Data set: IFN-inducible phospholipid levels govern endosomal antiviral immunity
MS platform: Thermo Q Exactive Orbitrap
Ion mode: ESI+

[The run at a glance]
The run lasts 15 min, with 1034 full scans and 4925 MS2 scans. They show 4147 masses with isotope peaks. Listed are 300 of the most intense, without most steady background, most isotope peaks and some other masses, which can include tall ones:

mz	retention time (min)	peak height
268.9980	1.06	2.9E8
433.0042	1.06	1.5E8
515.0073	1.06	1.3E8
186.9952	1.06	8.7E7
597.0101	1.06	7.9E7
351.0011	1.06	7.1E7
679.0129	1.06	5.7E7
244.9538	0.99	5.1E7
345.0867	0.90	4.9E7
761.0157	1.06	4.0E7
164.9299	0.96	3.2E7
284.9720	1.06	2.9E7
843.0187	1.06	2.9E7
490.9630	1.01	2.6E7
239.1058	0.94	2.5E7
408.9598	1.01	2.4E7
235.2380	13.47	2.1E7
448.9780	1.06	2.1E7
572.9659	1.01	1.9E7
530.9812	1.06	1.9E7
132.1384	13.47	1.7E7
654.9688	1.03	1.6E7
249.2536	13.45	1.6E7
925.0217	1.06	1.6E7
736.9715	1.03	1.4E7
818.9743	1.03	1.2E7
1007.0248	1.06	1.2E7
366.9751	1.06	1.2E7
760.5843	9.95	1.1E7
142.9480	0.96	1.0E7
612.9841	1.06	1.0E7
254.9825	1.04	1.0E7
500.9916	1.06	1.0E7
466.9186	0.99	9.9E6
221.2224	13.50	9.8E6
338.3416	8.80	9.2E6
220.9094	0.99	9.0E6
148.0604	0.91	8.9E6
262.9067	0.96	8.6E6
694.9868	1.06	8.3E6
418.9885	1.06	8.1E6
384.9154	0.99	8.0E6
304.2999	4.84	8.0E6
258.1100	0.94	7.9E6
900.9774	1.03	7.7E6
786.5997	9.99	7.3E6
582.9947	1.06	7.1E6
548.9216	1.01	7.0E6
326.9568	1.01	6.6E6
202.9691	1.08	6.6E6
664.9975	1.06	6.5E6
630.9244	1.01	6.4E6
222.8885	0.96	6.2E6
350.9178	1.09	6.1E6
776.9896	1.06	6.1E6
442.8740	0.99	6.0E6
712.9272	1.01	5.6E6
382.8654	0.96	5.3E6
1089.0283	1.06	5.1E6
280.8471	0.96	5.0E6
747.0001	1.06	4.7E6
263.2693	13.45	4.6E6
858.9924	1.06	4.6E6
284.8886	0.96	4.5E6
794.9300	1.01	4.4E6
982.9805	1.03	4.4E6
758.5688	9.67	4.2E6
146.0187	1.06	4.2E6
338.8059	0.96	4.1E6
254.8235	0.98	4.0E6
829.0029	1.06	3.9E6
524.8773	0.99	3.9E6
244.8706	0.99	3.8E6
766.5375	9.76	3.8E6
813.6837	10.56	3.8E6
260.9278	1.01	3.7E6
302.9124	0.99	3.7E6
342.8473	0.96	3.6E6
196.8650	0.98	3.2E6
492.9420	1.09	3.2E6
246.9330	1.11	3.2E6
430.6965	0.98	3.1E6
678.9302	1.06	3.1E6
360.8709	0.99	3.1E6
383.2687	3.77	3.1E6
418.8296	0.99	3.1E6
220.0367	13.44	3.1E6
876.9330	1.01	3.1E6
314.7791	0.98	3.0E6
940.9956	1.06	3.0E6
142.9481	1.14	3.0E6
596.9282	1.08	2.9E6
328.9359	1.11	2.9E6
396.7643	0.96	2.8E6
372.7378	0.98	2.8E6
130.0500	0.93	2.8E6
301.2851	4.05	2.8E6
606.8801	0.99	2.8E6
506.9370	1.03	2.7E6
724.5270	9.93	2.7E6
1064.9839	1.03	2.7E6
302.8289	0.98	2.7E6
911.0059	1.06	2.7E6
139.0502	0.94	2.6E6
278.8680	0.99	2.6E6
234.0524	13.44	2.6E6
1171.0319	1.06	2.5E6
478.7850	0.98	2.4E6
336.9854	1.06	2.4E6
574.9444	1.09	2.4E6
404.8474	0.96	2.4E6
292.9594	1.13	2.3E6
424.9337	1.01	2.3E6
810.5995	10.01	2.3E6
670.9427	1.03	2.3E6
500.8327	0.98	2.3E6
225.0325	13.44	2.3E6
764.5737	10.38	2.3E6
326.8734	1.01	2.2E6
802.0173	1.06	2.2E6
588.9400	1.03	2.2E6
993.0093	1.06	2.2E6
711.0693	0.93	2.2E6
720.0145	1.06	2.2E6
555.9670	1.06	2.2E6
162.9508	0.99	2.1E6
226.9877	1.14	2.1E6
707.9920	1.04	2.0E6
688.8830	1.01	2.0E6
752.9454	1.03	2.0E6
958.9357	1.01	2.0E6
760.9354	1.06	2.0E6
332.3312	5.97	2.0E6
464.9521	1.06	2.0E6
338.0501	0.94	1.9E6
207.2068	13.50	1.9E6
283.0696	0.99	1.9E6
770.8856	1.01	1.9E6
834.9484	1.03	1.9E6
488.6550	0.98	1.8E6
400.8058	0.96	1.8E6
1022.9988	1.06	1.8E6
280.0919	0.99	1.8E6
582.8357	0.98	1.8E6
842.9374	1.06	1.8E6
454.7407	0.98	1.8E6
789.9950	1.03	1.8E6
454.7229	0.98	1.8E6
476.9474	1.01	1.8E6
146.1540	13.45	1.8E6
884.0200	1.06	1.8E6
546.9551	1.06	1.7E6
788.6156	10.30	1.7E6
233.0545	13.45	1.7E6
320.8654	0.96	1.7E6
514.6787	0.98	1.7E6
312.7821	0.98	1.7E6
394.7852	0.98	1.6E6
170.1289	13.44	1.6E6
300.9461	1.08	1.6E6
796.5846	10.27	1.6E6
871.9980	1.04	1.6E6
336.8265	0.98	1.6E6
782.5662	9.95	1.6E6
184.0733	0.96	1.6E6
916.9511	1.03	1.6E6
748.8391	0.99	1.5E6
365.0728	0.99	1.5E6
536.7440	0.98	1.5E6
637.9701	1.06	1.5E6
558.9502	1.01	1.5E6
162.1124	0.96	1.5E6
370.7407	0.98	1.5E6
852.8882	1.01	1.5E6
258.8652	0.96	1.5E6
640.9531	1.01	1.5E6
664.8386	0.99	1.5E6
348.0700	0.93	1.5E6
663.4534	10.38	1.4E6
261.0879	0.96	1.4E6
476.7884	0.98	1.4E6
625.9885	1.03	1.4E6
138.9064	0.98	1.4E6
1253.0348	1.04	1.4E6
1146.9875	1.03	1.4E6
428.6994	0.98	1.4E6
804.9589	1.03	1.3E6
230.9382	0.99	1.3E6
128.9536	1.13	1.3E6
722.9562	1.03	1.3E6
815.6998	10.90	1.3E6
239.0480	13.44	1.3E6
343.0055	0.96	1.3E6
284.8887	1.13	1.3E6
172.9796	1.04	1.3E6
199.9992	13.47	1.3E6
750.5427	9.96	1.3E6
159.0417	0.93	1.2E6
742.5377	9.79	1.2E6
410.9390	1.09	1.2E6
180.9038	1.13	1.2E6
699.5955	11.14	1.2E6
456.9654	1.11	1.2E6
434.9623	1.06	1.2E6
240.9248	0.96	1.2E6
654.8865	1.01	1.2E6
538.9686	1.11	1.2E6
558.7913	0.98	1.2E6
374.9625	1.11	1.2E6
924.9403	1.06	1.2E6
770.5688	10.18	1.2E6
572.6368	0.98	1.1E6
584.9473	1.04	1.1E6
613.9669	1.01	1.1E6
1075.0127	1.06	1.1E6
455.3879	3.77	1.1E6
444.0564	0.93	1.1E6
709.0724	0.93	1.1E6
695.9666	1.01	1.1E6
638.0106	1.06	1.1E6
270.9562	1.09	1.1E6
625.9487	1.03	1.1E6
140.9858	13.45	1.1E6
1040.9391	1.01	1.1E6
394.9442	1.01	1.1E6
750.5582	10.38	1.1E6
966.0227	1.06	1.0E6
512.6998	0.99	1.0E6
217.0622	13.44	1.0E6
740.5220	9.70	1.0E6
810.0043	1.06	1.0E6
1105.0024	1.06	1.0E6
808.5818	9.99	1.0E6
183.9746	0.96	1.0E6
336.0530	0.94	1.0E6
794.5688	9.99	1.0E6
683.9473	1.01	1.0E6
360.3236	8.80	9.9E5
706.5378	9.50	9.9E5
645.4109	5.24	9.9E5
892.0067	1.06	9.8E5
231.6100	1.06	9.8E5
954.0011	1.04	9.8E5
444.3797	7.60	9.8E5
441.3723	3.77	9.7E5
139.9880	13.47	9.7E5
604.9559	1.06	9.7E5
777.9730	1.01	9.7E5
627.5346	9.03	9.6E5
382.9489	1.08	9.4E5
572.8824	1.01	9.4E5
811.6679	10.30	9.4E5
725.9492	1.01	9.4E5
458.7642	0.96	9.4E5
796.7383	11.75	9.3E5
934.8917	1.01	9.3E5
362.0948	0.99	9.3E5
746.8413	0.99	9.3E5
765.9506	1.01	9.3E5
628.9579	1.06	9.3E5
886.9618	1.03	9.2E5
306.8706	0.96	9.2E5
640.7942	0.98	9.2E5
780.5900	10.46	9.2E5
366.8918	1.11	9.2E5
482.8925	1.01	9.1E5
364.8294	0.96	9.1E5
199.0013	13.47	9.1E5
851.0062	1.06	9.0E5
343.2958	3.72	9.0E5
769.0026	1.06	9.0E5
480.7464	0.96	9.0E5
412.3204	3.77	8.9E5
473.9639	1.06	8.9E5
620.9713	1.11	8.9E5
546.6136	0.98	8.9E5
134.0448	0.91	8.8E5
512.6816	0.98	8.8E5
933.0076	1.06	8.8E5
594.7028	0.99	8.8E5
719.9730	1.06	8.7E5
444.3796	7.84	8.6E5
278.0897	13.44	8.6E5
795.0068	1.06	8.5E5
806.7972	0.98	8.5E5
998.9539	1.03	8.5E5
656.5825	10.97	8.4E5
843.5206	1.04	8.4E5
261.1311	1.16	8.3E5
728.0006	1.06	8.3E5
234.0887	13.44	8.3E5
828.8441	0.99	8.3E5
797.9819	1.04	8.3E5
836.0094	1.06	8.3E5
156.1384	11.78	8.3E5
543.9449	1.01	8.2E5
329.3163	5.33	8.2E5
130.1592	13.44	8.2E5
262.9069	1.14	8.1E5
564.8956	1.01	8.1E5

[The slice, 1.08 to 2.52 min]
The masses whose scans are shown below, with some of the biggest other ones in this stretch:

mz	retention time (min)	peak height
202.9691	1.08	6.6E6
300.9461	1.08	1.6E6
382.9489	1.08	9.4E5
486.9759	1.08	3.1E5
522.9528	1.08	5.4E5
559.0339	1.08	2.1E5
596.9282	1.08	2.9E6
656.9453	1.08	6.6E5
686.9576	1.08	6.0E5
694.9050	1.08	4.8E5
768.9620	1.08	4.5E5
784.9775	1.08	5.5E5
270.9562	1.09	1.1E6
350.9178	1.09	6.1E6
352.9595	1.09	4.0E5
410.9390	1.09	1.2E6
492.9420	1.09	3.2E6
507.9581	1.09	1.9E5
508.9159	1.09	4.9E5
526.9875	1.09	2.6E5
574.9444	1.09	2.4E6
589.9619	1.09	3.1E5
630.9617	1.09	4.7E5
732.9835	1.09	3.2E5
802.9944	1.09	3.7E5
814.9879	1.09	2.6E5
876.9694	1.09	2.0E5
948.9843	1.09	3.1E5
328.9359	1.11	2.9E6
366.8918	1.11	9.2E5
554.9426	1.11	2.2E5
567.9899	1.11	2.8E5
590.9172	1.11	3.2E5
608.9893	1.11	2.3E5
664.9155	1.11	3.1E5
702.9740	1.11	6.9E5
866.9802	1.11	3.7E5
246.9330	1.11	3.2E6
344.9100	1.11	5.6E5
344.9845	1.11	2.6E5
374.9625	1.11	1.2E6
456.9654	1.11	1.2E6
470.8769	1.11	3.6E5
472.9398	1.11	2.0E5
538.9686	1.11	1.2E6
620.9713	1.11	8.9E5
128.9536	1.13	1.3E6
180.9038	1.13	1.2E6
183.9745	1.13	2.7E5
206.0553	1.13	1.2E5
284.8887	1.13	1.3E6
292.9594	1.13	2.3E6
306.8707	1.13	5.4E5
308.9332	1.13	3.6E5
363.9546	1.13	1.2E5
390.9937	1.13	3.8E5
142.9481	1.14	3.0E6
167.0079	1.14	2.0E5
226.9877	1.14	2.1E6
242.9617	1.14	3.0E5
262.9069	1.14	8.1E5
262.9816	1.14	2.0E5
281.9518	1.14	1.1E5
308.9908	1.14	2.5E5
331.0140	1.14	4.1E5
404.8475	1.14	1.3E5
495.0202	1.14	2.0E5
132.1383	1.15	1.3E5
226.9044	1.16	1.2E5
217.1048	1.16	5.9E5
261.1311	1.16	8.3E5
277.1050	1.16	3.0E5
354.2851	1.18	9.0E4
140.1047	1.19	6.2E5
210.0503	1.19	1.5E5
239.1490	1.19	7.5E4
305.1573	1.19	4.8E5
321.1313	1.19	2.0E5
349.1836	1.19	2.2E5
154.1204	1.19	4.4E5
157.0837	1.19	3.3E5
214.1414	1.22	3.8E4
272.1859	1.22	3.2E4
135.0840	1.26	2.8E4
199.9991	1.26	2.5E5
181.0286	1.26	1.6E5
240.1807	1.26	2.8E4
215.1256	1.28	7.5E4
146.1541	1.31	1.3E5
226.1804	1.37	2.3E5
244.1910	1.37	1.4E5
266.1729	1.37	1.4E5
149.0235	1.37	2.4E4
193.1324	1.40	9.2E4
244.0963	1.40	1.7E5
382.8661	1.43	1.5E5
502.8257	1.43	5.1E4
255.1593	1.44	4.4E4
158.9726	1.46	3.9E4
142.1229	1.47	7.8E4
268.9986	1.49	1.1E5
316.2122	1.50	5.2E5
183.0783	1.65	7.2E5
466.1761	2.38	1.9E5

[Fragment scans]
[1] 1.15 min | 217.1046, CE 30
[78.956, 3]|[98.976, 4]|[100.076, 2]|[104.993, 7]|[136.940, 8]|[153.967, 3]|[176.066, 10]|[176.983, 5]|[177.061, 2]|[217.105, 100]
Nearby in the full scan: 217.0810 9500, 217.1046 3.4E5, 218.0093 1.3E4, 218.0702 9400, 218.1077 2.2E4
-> Low-mass fragments fit 100.076 C5H10NO+. No confident formula. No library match.

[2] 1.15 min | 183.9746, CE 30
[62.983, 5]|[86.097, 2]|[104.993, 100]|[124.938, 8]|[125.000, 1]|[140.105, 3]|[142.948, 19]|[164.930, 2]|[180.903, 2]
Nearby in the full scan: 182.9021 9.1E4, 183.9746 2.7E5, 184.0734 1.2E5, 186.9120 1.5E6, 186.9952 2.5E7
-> Probably not a sample metabolite as such: salt cluster ion, C2H5NO4PNa2+. Estimated probability 0.95.

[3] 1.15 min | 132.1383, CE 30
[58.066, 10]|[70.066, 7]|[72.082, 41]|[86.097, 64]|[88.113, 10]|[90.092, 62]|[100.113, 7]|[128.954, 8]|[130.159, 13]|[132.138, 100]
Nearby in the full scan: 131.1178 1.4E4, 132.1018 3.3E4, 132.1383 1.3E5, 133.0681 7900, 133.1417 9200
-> Precursor loses CH4O to 100.113, C3H6 to 90.092, C2H6O to 86.097. C7H18NO+; most likely C7H17NO as [M+H]+. No structure assigned. Estimated probability 0.75. Likely class: Organonitrogen compounds.
Candidates for C7H17NO [M+H]+, with the chance of each: N-methyl-N-propylpropan-1-amine oxide, CCC[N+](C)([O-])CCC (in silico) 0.13; not listed 0.87

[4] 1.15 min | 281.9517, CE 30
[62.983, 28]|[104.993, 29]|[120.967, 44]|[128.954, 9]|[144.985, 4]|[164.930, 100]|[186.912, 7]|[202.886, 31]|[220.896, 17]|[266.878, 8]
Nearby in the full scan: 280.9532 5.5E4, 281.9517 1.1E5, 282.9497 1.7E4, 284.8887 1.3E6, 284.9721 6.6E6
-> Reads as inorganic or metal-containing ion. Estimated probability 0.80.

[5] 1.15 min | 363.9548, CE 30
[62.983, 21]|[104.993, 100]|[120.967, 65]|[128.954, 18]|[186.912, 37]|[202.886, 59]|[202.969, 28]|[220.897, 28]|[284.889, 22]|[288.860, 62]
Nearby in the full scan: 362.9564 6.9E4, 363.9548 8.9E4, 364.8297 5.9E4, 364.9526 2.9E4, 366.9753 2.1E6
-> Reads as inorganic or metal-containing ion. Estimated probability 0.80.

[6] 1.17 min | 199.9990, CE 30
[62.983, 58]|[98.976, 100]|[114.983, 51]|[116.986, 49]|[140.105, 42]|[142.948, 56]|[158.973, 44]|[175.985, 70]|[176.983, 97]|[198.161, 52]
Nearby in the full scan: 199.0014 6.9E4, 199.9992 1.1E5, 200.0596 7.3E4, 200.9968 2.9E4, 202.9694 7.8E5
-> Reads as inorganic or metal-containing ion. Estimated probability 0.80. The spectrum may be mixed.

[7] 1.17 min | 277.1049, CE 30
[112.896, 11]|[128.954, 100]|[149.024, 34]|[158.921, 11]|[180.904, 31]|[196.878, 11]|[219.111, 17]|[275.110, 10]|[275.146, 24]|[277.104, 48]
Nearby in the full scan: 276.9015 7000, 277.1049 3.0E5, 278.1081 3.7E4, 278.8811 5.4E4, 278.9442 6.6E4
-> No confident formula. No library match.

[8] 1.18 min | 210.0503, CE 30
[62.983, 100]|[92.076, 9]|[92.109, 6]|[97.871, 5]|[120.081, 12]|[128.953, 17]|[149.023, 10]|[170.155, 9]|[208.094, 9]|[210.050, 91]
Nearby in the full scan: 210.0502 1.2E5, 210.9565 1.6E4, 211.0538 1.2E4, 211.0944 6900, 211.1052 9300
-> No confident formula. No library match.

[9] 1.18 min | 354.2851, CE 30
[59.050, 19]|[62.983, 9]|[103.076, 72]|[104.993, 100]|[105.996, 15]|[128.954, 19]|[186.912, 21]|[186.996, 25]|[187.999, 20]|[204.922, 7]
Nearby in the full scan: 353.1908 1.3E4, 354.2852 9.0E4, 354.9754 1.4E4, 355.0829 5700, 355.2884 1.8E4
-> Composition C17H40NO6+; not identified further. This scan alone may not settle the call. Much of the strong signal is not assigned to this ion.

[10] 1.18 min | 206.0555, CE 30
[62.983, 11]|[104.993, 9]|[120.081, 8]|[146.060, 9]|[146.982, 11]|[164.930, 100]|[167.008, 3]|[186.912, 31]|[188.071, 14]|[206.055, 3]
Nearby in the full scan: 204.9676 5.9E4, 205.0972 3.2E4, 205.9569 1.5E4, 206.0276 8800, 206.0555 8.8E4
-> Precursor loses C3H9N to 146.982. Ion formula probably C5H14NNaO4P+. Much of the strong signal is not assigned to this ion.

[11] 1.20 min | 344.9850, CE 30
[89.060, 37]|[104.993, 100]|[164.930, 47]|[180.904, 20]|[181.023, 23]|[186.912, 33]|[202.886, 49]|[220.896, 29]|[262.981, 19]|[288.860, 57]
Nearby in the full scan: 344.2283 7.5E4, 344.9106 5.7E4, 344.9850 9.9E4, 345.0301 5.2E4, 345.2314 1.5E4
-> Reads as inorganic or metal-containing ion. Estimated probability 0.80. The spectrum may be mixed.

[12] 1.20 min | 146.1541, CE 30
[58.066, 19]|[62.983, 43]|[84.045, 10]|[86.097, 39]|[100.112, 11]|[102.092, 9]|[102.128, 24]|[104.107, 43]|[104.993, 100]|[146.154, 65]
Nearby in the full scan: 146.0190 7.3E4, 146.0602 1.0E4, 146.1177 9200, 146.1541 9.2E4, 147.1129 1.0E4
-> Precursor loses C3H6 to 104.107. Ion formula probably C8H20NO+. The spectrum may be mixed.

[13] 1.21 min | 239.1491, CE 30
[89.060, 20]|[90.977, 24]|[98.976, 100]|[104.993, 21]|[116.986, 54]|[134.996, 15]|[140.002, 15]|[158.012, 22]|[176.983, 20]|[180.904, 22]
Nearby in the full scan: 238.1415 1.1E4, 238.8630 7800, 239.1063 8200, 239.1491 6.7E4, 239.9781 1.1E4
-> Ion formula probably C10H23O6+. The call may need more than this one scan. Much of the strong signal is not assigned to this ion.

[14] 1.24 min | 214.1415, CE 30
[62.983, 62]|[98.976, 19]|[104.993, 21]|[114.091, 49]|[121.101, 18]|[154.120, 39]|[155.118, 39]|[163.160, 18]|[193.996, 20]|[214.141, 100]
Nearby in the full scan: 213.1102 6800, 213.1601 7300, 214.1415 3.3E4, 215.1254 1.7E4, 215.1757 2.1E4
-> Precursor loses C2H4O2 to 154.120. Ion formula probably C9H21NNaO3+. This ion alone may not settle the call.

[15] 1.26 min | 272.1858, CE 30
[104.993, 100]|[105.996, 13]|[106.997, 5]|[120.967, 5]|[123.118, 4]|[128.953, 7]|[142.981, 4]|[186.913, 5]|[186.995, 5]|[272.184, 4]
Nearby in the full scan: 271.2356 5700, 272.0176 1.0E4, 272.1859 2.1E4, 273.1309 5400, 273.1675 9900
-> Ion formula probably C14H26NO4+. This ion alone may not settle the call. Much of the strong signal is not assigned to this ion. The spectrum may be mixed.

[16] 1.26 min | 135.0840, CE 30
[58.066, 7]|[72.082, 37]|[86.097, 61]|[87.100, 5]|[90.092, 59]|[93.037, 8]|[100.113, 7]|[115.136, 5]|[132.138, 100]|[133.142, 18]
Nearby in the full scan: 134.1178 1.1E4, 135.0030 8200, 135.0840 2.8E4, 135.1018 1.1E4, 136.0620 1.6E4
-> No confident formula. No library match. The spectrum may be mixed.

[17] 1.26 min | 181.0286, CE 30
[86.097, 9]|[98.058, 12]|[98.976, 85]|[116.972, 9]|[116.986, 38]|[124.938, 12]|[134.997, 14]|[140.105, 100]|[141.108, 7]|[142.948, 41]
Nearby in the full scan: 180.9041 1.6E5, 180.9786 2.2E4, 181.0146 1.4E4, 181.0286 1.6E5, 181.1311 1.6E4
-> No confident formula. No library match. The spectrum may be mixed.

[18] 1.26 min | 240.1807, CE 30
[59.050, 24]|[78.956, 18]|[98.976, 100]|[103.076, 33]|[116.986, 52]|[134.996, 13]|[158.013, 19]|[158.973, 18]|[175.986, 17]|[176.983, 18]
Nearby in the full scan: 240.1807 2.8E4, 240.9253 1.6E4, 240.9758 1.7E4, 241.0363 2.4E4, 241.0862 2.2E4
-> Peaks explained: 103.076 C5H11O2+, 59.050 C3H7O+. Composition C10H26NO5+; not identified further. Much of the strong signal is not assigned to this ion. The spectrum may be mixed.

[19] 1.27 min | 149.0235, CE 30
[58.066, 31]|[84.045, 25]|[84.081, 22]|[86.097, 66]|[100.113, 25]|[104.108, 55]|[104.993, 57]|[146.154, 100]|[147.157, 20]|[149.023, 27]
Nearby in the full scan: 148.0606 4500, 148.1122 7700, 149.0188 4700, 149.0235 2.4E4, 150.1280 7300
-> Low-mass fragments fit 84.045 C4H6NO+. No confident formula. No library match.

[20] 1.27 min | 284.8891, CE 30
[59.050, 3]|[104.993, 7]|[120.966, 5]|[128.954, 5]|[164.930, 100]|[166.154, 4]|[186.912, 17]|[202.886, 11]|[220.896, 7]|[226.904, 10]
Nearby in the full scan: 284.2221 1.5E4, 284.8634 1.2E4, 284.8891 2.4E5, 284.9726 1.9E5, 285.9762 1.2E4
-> Reads as inorganic or metal-containing ion. Estimated probability 0.80. The spectrum may be mixed.

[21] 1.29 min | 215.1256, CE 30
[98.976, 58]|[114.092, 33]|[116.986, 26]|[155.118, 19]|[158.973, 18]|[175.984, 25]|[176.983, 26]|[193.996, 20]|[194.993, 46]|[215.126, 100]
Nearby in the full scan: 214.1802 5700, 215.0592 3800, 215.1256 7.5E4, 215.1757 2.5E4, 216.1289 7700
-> Low-mass fragments fit 155.118 C8H15N2O+. No confident formula. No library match.

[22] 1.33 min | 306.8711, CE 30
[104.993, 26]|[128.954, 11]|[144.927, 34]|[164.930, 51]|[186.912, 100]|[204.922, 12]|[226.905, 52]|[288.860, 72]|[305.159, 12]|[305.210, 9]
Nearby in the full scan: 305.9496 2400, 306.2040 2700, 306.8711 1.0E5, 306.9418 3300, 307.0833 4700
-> Reads as inorganic or metal-containing ion. Estimated probability 0.80.

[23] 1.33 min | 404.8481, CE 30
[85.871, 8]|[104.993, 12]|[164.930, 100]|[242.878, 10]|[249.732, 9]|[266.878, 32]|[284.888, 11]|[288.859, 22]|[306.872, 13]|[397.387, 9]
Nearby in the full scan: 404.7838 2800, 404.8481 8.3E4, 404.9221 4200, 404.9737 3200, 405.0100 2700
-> Reads as inorganic or metal-containing ion. Estimated probability 0.80.

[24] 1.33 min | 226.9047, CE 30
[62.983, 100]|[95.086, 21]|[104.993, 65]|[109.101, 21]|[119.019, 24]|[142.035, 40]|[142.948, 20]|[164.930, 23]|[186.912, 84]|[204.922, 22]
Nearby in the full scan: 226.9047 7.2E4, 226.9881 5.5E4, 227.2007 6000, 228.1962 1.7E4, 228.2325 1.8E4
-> No confident formula. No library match. The spectrum may be mixed.

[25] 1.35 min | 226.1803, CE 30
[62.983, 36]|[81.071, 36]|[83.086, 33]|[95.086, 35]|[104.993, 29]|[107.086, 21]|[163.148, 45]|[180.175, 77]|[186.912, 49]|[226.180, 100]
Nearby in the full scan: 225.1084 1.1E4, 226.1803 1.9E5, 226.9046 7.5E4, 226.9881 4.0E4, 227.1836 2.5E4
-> Peaks explained: 180.175 C12H22N+, 163.148 C12H19+, 107.086 C8H11+, 95.086 C7H11+, 83.086 C6H11+, 81.071 C6H9+. Composition C13H24NO2+; not identified further. Estimated probability 1.00.
Candidates, with the chance of each: 13-amino-13-oxotridecanoic acid, NC(=O)CCCCCCCCCCCC(=O)O as [M+H-H2O]+ (in silico) 0.09; azacyclotetradecane-2,14-dione, O=C1CCCCCCCCCCCC(=O)N1 as [M+H]+ 0.03; 12-(methylamino)-12-oxododecanoic acid, CNC(=O)CCCCCCCCCCC(=O)O as [M+H-H2O]+ 0.03; not listed 0.85

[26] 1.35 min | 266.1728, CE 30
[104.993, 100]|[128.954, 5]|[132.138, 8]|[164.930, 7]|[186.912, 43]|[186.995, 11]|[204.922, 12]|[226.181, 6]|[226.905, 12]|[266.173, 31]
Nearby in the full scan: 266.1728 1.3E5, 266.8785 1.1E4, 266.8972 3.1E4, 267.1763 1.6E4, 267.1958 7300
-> Ion formula probably C13H25NNaO3+. This ion alone may not settle the call. Much of the strong signal is not assigned to this ion.

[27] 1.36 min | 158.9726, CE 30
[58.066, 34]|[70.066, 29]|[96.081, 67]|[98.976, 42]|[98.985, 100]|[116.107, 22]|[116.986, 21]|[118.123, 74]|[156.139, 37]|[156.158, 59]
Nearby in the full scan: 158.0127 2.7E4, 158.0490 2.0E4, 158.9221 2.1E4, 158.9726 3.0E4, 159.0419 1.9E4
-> No confident formula. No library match. The spectrum may be mixed.

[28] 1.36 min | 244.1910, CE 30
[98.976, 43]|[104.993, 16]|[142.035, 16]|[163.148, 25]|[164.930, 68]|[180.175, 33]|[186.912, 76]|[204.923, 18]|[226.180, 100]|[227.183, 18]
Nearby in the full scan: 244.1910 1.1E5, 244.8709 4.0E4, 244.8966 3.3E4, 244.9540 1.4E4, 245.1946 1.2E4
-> Precursor loses CH2O2 + H2O to 180.175. C13H26NO3+; most likely C13H25NO3 as [M+H]+. No structure assigned. Much of the strong signal is not assigned to this ion. The spectrum may be mixed.

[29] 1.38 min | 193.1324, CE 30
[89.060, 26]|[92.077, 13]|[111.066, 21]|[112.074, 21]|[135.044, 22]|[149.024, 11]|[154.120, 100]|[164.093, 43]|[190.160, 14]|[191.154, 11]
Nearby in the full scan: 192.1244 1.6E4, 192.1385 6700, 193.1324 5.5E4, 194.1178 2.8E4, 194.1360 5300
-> No confident formula. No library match.

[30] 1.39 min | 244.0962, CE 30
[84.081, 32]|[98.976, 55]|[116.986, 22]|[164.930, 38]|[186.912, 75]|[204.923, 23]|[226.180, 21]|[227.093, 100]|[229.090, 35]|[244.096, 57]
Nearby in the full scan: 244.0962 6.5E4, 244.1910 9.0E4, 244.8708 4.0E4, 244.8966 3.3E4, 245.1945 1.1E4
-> Low-mass fragments fit 84.081 C5H10N+. No confident formula. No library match. The spectrum may be mixed.

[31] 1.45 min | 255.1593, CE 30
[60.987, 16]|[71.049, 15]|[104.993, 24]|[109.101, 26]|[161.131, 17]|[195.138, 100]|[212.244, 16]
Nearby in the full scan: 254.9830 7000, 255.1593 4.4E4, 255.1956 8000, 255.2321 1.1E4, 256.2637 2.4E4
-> Precursor loses C6H10O4 to 109.101. Ion formula probably C14H23O4+. This scan alone may not settle the call. Estimated probability 0.79.

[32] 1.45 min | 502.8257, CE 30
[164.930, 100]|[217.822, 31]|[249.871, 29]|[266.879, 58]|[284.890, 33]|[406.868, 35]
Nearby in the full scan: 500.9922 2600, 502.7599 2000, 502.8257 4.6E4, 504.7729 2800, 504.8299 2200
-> Reads as inorganic or metal-containing ion. Estimated probability 0.65.

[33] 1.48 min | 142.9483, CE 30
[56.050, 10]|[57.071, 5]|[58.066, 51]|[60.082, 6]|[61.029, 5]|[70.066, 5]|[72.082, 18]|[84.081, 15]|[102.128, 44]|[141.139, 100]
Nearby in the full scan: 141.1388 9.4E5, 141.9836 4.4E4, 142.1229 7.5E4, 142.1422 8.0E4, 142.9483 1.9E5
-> No confident formula. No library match.

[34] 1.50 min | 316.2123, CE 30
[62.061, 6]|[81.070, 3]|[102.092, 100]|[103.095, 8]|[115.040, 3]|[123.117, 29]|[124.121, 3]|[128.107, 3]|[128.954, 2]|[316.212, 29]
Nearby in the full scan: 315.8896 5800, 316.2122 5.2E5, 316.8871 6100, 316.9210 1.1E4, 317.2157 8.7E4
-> C16H30NO5+; most likely C16H29NO5 as [M+H]+. No structure assigned. Estimated probability 0.91. Likely class: Fatty Acyls.
Candidates for C16H29NO5 [M+H]+, with the chance of each: COC(=O)CCC(=O)OCCN1C(C)(C)CC(O)CC1(C)C 0.11; CC1(C)CC(OC(=O)CCCC(=O)O)CC(C)(C)N1CCO (in silico) 0.03; COC(=O)CCC(=O)OC1CC(C)(C)N(CCO)C(C)(C)C1 (in silico) 0.03; not listed 0.83

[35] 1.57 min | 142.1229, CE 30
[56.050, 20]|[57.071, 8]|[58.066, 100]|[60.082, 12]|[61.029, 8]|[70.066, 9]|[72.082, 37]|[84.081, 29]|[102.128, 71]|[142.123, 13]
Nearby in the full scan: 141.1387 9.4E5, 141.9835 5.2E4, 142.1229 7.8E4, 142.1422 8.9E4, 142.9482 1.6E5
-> C8H16NO+; most likely C8H15NO as [M+H]+. No structure assigned. Estimated probability 0.80. The spectrum may be mixed.

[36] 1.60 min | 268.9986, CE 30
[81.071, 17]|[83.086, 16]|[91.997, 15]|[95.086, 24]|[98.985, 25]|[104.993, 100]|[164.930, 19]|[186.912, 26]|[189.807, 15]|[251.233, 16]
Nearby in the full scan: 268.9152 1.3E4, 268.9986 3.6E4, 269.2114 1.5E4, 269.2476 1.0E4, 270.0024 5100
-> Probably not a sample metabolite as such: salt cluster ion, C6H9O6Na4+. This scan alone may not settle the call. Estimated probability 0.95. The spectrum may be mixed.

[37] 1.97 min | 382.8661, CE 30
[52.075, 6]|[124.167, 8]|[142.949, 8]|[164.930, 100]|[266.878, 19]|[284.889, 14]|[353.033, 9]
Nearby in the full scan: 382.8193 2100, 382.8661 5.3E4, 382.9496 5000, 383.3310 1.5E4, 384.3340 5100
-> Reads as inorganic or metal-containing ion. Estimated probability 0.80.

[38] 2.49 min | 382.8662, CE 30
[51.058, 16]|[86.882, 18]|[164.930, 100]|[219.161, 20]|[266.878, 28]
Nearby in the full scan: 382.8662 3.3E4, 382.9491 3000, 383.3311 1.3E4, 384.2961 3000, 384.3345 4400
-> Reads as inorganic or metal-containing ion. Estimated probability 0.65.

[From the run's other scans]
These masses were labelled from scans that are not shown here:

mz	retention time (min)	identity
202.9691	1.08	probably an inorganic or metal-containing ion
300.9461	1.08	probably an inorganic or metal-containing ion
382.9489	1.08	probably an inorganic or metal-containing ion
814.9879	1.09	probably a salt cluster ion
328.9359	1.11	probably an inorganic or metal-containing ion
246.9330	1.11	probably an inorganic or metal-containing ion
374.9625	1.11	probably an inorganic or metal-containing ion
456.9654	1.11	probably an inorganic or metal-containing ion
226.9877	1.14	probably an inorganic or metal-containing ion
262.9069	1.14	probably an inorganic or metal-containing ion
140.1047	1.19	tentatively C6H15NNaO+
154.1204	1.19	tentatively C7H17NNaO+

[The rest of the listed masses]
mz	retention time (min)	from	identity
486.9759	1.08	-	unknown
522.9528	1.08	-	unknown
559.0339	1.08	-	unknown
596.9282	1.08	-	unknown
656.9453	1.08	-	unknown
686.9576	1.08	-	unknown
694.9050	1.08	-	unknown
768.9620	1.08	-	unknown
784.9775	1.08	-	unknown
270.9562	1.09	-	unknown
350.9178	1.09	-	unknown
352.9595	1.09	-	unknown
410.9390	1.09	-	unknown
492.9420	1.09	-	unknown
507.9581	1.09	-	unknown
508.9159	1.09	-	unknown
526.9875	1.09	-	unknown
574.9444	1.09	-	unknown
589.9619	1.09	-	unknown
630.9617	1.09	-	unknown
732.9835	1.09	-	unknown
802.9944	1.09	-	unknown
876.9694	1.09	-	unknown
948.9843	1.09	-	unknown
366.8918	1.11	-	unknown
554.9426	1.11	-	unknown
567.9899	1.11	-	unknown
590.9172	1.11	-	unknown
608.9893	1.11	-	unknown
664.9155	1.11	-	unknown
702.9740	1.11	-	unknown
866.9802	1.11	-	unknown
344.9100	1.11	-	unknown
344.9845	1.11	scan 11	probably an inorganic or metal-containing ion
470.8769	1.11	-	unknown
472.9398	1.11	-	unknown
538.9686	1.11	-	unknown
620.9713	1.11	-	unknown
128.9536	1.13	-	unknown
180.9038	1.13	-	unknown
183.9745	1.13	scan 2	probably a salt cluster ion
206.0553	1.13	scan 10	tentatively C5H14NNaO4P+ (the spectrum may be mixed)
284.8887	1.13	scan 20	probably an inorganic or metal-containing ion
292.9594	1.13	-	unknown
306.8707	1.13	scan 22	probably an inorganic or metal-containing ion
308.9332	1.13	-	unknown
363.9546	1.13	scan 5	probably an inorganic or metal-containing ion
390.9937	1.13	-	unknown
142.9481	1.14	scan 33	unknown
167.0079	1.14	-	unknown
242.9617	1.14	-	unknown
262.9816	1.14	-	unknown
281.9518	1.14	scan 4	probably an inorganic or metal-containing ion
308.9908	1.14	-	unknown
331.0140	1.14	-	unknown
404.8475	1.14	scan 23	probably an inorganic or metal-containing ion
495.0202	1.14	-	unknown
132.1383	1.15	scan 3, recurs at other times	probably C7H17NO [M+H]+ (perhaps background, or a peak's tail)
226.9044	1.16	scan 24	unknown
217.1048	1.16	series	probably an ethoxylated polymer, in a series 44.026 Da apart in neutral mass
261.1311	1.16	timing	probably [M+Na]+ of the molecule that gives 239.1490 (tentatively C10H22O6)
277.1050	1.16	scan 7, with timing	probably [M+K]+ of the molecule that gives 239.1490 (tentatively C10H22O6)
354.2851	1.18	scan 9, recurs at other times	probably C17H40NO6+ (the spectrum may be mixed) (perhaps background, or a peak's tail)
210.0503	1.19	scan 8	unknown
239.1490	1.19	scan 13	tentatively C10H23O6+ (the spectrum may be mixed), which with 261.1311 and 277.1050 fits [M+H]+ of C10H22O6
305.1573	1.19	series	probably an ethoxylated polymer, in a series 44.026 Da apart in neutral mass
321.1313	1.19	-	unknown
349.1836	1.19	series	probably an ethoxylated polymer, in a series 44.026 Da apart in neutral mass
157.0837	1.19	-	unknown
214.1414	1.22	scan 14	tentatively C9H21NNaO3+
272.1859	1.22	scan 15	tentatively C14H26NO4+ (the spectrum may be mixed)
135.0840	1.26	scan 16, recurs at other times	unknown (perhaps background, or a peak's tail)
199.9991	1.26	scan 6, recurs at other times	probably an inorganic or metal-containing ion (perhaps background, or a peak's tail)
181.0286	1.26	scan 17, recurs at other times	unknown (perhaps background, or a peak's tail)
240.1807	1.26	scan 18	probably C10H26NO5+ (the spectrum may be mixed)
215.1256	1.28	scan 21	unknown
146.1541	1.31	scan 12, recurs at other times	tentatively C8H20NO+ (the spectrum may be mixed) (perhaps background, or a peak's tail)
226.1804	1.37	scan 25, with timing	probably [M+H-H2O]+ of the molecule that gives 244.1910 (C13H25NO3)
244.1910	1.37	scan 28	probably C13H25NO3 [M+H]+ (the spectrum may be mixed)
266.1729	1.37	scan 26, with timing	probably [M+Na]+ of the molecule that gives 244.1910 (C13H25NO3)
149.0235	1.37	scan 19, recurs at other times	unknown (perhaps background, or a peak's tail)
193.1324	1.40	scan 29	unknown
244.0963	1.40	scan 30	unknown
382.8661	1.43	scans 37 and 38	probably an inorganic or metal-containing ion
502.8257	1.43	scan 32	probably an inorganic or metal-containing ion
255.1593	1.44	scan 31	tentatively C14H23O4+
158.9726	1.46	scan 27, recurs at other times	unknown (perhaps background, or a peak's tail)
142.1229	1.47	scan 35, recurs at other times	probably C8H15NO [M+H]+ (the spectrum may be mixed) (perhaps background, or a peak's tail)
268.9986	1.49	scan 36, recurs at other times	probably a salt cluster ion (perhaps background, or a peak's tail)
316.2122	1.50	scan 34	probably C16H29NO5 [M+H]+
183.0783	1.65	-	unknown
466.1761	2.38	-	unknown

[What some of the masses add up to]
- At 1.19 min, 3 masses probably come from one molecule, C10H22O6: 239.1490 [M+H]+, 261.1311 [M+Na]+ and 277.1050 [M+K]+.
- At 1.37 min, 3 masses probably come from one molecule, C13H25NO3: 244.1910 [M+H]+, 266.1729 [M+Na]+ and 226.1804 [M+H-H2O]+.